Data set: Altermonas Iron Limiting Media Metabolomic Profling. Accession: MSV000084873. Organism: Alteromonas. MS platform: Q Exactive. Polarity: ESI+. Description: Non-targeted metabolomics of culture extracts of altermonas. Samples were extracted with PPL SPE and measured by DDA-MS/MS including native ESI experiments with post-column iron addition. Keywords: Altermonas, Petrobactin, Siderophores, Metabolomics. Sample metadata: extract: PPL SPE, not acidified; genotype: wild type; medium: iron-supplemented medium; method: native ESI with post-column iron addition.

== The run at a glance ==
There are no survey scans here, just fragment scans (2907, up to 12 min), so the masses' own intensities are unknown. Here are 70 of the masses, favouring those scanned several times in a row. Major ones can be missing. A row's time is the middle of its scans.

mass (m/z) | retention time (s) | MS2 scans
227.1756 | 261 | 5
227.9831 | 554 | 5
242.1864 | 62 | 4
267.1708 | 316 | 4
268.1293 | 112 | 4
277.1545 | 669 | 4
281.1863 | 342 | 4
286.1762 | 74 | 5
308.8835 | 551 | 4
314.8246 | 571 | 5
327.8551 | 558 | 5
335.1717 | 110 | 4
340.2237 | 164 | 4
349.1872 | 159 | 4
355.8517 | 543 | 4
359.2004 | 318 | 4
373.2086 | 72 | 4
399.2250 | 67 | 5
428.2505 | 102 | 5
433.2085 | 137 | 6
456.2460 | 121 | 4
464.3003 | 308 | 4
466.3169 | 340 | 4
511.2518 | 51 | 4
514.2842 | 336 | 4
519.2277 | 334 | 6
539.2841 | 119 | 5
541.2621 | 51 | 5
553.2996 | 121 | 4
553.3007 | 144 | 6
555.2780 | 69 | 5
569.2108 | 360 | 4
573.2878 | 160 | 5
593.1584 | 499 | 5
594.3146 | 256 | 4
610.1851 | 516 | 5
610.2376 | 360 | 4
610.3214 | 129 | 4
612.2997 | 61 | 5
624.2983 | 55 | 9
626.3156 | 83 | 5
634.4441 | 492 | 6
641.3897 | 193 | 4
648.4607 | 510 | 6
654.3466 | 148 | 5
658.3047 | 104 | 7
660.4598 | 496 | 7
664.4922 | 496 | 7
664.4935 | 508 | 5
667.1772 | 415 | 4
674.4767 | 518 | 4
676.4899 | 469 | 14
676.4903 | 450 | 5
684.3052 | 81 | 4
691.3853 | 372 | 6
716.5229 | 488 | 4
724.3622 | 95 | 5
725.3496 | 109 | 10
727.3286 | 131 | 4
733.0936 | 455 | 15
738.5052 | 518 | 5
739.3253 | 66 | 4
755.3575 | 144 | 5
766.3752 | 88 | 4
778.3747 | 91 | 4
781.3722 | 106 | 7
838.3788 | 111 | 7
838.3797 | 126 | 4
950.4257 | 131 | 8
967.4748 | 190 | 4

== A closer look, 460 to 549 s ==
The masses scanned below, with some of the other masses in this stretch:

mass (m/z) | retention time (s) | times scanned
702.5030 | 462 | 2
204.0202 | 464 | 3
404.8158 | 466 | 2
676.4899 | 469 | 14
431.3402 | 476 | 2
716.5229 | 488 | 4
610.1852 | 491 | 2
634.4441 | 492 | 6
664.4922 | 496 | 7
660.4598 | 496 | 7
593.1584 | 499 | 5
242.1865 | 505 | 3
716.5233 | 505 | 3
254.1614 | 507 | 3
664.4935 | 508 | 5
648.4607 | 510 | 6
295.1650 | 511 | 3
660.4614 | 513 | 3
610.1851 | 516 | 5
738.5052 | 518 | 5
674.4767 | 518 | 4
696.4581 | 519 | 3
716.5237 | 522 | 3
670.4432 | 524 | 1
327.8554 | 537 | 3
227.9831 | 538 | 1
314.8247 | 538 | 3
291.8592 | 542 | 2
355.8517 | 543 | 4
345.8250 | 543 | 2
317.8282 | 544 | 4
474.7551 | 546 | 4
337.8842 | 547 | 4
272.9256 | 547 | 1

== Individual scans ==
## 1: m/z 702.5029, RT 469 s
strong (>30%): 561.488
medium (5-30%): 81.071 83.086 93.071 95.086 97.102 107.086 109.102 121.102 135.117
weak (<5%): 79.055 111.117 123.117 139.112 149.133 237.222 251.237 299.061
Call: Composition C38H73NO8P+; not identified further. Confidence 1.00. Likely class: Glycerophospholipids.
Assigned peaks: m/z 79.055 C6H7+; m/z 81.071 C6H9+; m/z 83.086 C6H11+; m/z 93.071 C7H9+; m/z 95.086 C7H11+; m/z 97.102 C7H13+; m/z 107.086 C8H11+; m/z 109.102 C8H13+; m/z 121.102 C9H13+; m/z 135.117 C10H15+; m/z 149.133 C11H17+; m/z 561.488 C36H65O4+

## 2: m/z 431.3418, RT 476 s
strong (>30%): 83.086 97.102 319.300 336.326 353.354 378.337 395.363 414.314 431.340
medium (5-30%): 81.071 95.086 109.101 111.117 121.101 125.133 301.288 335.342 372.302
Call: Small ions: 125.133 C9H17+, 121.101 C9H13+, 111.117 C8H15+, 109.101 C8H13+, 97.102 C7H13+, 95.086 C7H11+, 83.086 C6H11+, 81.071 C6H9+. No formula scored well. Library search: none.

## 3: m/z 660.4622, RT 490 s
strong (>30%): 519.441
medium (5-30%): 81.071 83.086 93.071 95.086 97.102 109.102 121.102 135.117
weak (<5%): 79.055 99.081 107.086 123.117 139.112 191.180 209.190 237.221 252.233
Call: Level 3: PE 30:2 | C35H66NO8P | [M+H]+. Only the total of carbons and double bonds is known.
Assigned peaks: m/z 81.071 C6H9+; m/z 83.086 C6H11+; m/z 93.071 C7H9+; m/z 95.086 C7H11+; m/z 97.102 C7H13+; m/z 107.086 C8H11+; m/z 109.102 C8H13+; m/z 121.102 C9H13+; m/z 135.117 C10H15+; m/z 209.190 C14H25O+; m/z 519.441 C33H59O4+

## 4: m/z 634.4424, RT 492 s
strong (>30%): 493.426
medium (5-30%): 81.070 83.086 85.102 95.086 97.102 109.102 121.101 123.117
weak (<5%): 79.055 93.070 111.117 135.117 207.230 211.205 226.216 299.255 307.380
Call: Fragments are those of a phosphatidylethanolamine. Mass fits PE 28:1, C33H64NO8P, as [M+H]+.
Assigned peaks: m/z 79.055 C6H7+; m/z 81.070 C6H9+; m/z 83.086 C6H11+; m/z 85.102 C6H13+; m/z 95.086 C7H11+; m/z 97.102 C7H13+; m/z 109.102 C8H13+; m/z 121.101 C9H13+; m/z 123.117 C9H15+; m/z 493.426 C31H57O4+

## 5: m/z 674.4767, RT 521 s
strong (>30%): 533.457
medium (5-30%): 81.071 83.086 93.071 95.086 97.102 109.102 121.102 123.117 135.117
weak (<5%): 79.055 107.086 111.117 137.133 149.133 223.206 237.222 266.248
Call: Lipid: PE 31:2 (C36H68NO8P, [M+H]+).
Assigned peaks: m/z 81.071 C6H9+; m/z 83.086 C6H11+; m/z 93.071 C7H9+; m/z 95.086 C7H11+; m/z 97.102 C7H13+; m/z 107.086 C8H11+; m/z 109.102 C8H13+; m/z 121.102 C9H13+; m/z 123.117 C9H15+; m/z 135.117 C10H15+; m/z 533.457 C34H61O4+

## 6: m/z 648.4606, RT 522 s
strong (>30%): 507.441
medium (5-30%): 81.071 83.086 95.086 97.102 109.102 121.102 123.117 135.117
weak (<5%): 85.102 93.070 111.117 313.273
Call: phosphatidylethanolamine; PE 29:1; C34H66NO8P; [M+H]+. Sum composition; the individual chains are not resolved.
Assigned peaks: m/z 81.071 C6H9+; m/z 83.086 C6H11+; m/z 85.102 C6H13+; m/z 95.086 C7H11+; m/z 97.102 C7H13+; m/z 109.102 C8H13+; m/z 121.102 C9H13+; m/z 123.117 C9H15+; m/z 135.117 C10H15+; m/z 507.441 C32H59O4+

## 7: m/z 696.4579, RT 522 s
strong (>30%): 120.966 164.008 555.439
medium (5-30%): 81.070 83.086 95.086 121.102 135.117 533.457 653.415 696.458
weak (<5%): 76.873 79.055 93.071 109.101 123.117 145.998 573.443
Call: Elutes with scan 5, and together they fit one molecule, C36H68NO8P, as [M+H]+ there and [M+Na]+ here. So this ion is probably C36H68NNaO8P+.
Assigned peaks: m/z 81.070 C6H9+; m/z 83.086 C6H11+; m/z 95.086 C7H11+; m/z 121.102 C9H13+; m/z 123.117 C9H15+; m/z 135.117 C10H15+; m/z 164.008 C2H8NNaO4P+; m/z 653.415 C34H63NaO8P+; m/z 696.458 C36H68NNaO8P+ (precursor)

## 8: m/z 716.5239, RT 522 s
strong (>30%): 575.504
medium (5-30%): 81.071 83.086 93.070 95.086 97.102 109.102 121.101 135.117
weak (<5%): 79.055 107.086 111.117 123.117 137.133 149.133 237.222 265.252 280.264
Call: [M+H]+ of PE 34:2, C39H74NO8P (rule-based lipid annotation). Sum composition; the individual chains are not resolved.
Assigned peaks: m/z 81.071 C6H9+; m/z 83.086 C6H11+; m/z 93.070 C7H9+; m/z 95.086 C7H11+; m/z 97.102 C7H13+; m/z 107.086 C8H11+; m/z 109.102 C8H13+; m/z 111.117 C8H15+; m/z 121.101 C9H13+; m/z 135.117 C10H15+; m/z 149.133 C11H17+; m/z 237.222 C16H29O+; m/z 265.252 C18H33O+; m/z 280.264 C18H34NO+; m/z 575.504 C37H67O4+

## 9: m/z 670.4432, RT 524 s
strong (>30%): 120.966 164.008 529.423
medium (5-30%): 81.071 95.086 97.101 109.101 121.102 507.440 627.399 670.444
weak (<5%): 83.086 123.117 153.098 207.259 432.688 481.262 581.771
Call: [M+Na]+ of PE 29:1, C34H66NO8P. Confidence 0.98.
Assigned peaks: m/z 81.071 C6H9+; m/z 83.086 C6H11+; m/z 95.086 C7H11+; m/z 97.101 C7H13+; m/z 109.101 C8H13+; m/z 121.102 C9H13+; m/z 164.008 C2H8NNaO4P+; m/z 529.423 C32H58NaO4+; m/z 627.399 C32H61NaO8P+; m/z 670.444 C34H66NNaO8P+ (precursor)

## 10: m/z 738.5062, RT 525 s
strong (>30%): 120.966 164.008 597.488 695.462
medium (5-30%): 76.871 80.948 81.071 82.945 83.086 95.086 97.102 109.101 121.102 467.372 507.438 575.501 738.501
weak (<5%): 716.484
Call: Elutes with scan 8, and together they fit one molecule, C39H74NO8P, as [M+H]+ there and [M+Na]+ here. The ion is then C39H74NNaO8P+.
Assigned peaks: m/z 81.071 C6H9+; m/z 83.086 C6H11+; m/z 95.086 C7H11+; m/z 97.102 C7H13+; m/z 109.101 C8H13+; m/z 121.102 C9H13+; m/z 164.008 C2H8NNaO4P+; m/z 507.438 C30H60NaO4+; m/z 695.462 C37H69NaO8P+; m/z 738.501 C39H74NNaO8P+ (precursor)

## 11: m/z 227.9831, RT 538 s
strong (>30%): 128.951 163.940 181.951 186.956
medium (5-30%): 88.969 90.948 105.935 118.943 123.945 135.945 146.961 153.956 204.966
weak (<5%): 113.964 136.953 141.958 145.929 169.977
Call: Reads as inorganic or metal-containing ion. Confidence 0.80.

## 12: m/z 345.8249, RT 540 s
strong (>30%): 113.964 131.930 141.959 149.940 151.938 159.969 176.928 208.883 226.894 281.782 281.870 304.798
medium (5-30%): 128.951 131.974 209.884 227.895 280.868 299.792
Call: Reads as inorganic or metal-containing ion. Confidence 0.80.

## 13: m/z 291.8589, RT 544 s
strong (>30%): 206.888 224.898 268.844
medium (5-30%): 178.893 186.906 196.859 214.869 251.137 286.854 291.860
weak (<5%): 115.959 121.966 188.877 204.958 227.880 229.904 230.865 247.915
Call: Reads as inorganic or metal-containing ion. Confidence 0.80.

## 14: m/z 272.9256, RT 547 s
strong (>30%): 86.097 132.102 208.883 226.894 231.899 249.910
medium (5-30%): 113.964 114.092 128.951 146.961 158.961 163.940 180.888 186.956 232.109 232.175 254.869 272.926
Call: Reads as inorganic or metal-containing ion. Confidence 0.65.

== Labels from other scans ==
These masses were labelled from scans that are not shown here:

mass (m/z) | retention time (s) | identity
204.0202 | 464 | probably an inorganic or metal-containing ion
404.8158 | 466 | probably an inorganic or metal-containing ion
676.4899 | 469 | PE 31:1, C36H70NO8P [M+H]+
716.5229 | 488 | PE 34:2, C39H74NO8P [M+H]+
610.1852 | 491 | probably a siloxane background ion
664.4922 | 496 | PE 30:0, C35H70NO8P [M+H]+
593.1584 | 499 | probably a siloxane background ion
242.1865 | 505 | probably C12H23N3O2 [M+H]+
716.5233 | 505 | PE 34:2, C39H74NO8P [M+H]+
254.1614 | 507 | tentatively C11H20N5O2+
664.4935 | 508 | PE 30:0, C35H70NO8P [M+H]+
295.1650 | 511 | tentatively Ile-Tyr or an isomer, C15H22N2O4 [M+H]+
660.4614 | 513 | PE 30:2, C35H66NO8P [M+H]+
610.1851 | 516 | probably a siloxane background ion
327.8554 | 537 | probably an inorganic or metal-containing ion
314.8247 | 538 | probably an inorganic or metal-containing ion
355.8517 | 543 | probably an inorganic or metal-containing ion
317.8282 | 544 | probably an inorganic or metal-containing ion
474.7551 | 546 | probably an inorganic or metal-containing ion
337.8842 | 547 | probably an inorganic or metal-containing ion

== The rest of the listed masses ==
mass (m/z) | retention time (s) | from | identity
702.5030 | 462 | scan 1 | C38H73NO8P+
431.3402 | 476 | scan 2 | unassigned
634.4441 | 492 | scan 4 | PE 28:1, C33H64NO8P [M+H]+
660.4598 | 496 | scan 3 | PE 30:2, C35H66NO8P [M+H]+
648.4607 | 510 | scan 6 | PE 29:1, C34H66NO8P [M+H]+
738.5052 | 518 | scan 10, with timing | probably [M+Na]+ of the molecule that gives 716.5237 (PE 34:2)
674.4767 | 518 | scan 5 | PE 31:2, C36H68NO8P [M+H]+
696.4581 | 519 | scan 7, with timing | probably [M+Na]+ of the molecule that gives 674.4767 (PE 31:2)
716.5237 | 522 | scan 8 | PE 34:2, C39H74NO8P [M+H]+
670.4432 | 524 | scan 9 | PE 29:1, C34H66NO8P [M+Na]+
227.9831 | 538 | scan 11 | probably an inorganic or metal-containing ion
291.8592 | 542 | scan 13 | probably an inorganic or metal-containing ion
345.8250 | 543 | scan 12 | probably an inorganic or metal-containing ion
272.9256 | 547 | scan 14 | probably an inorganic or metal-containing ion

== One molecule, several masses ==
- At 518 s, 2 masses probably come from one molecule, PE 31:2 (C36H68NO8P): 674.4767 [M+H]+ and 696.4581 [M+Na]+.
- At 522 s, 2 masses probably come from one molecule, PE 34:2 (C39H74NO8P): 716.5237 [M+H]+ and 738.5052 [M+Na]+.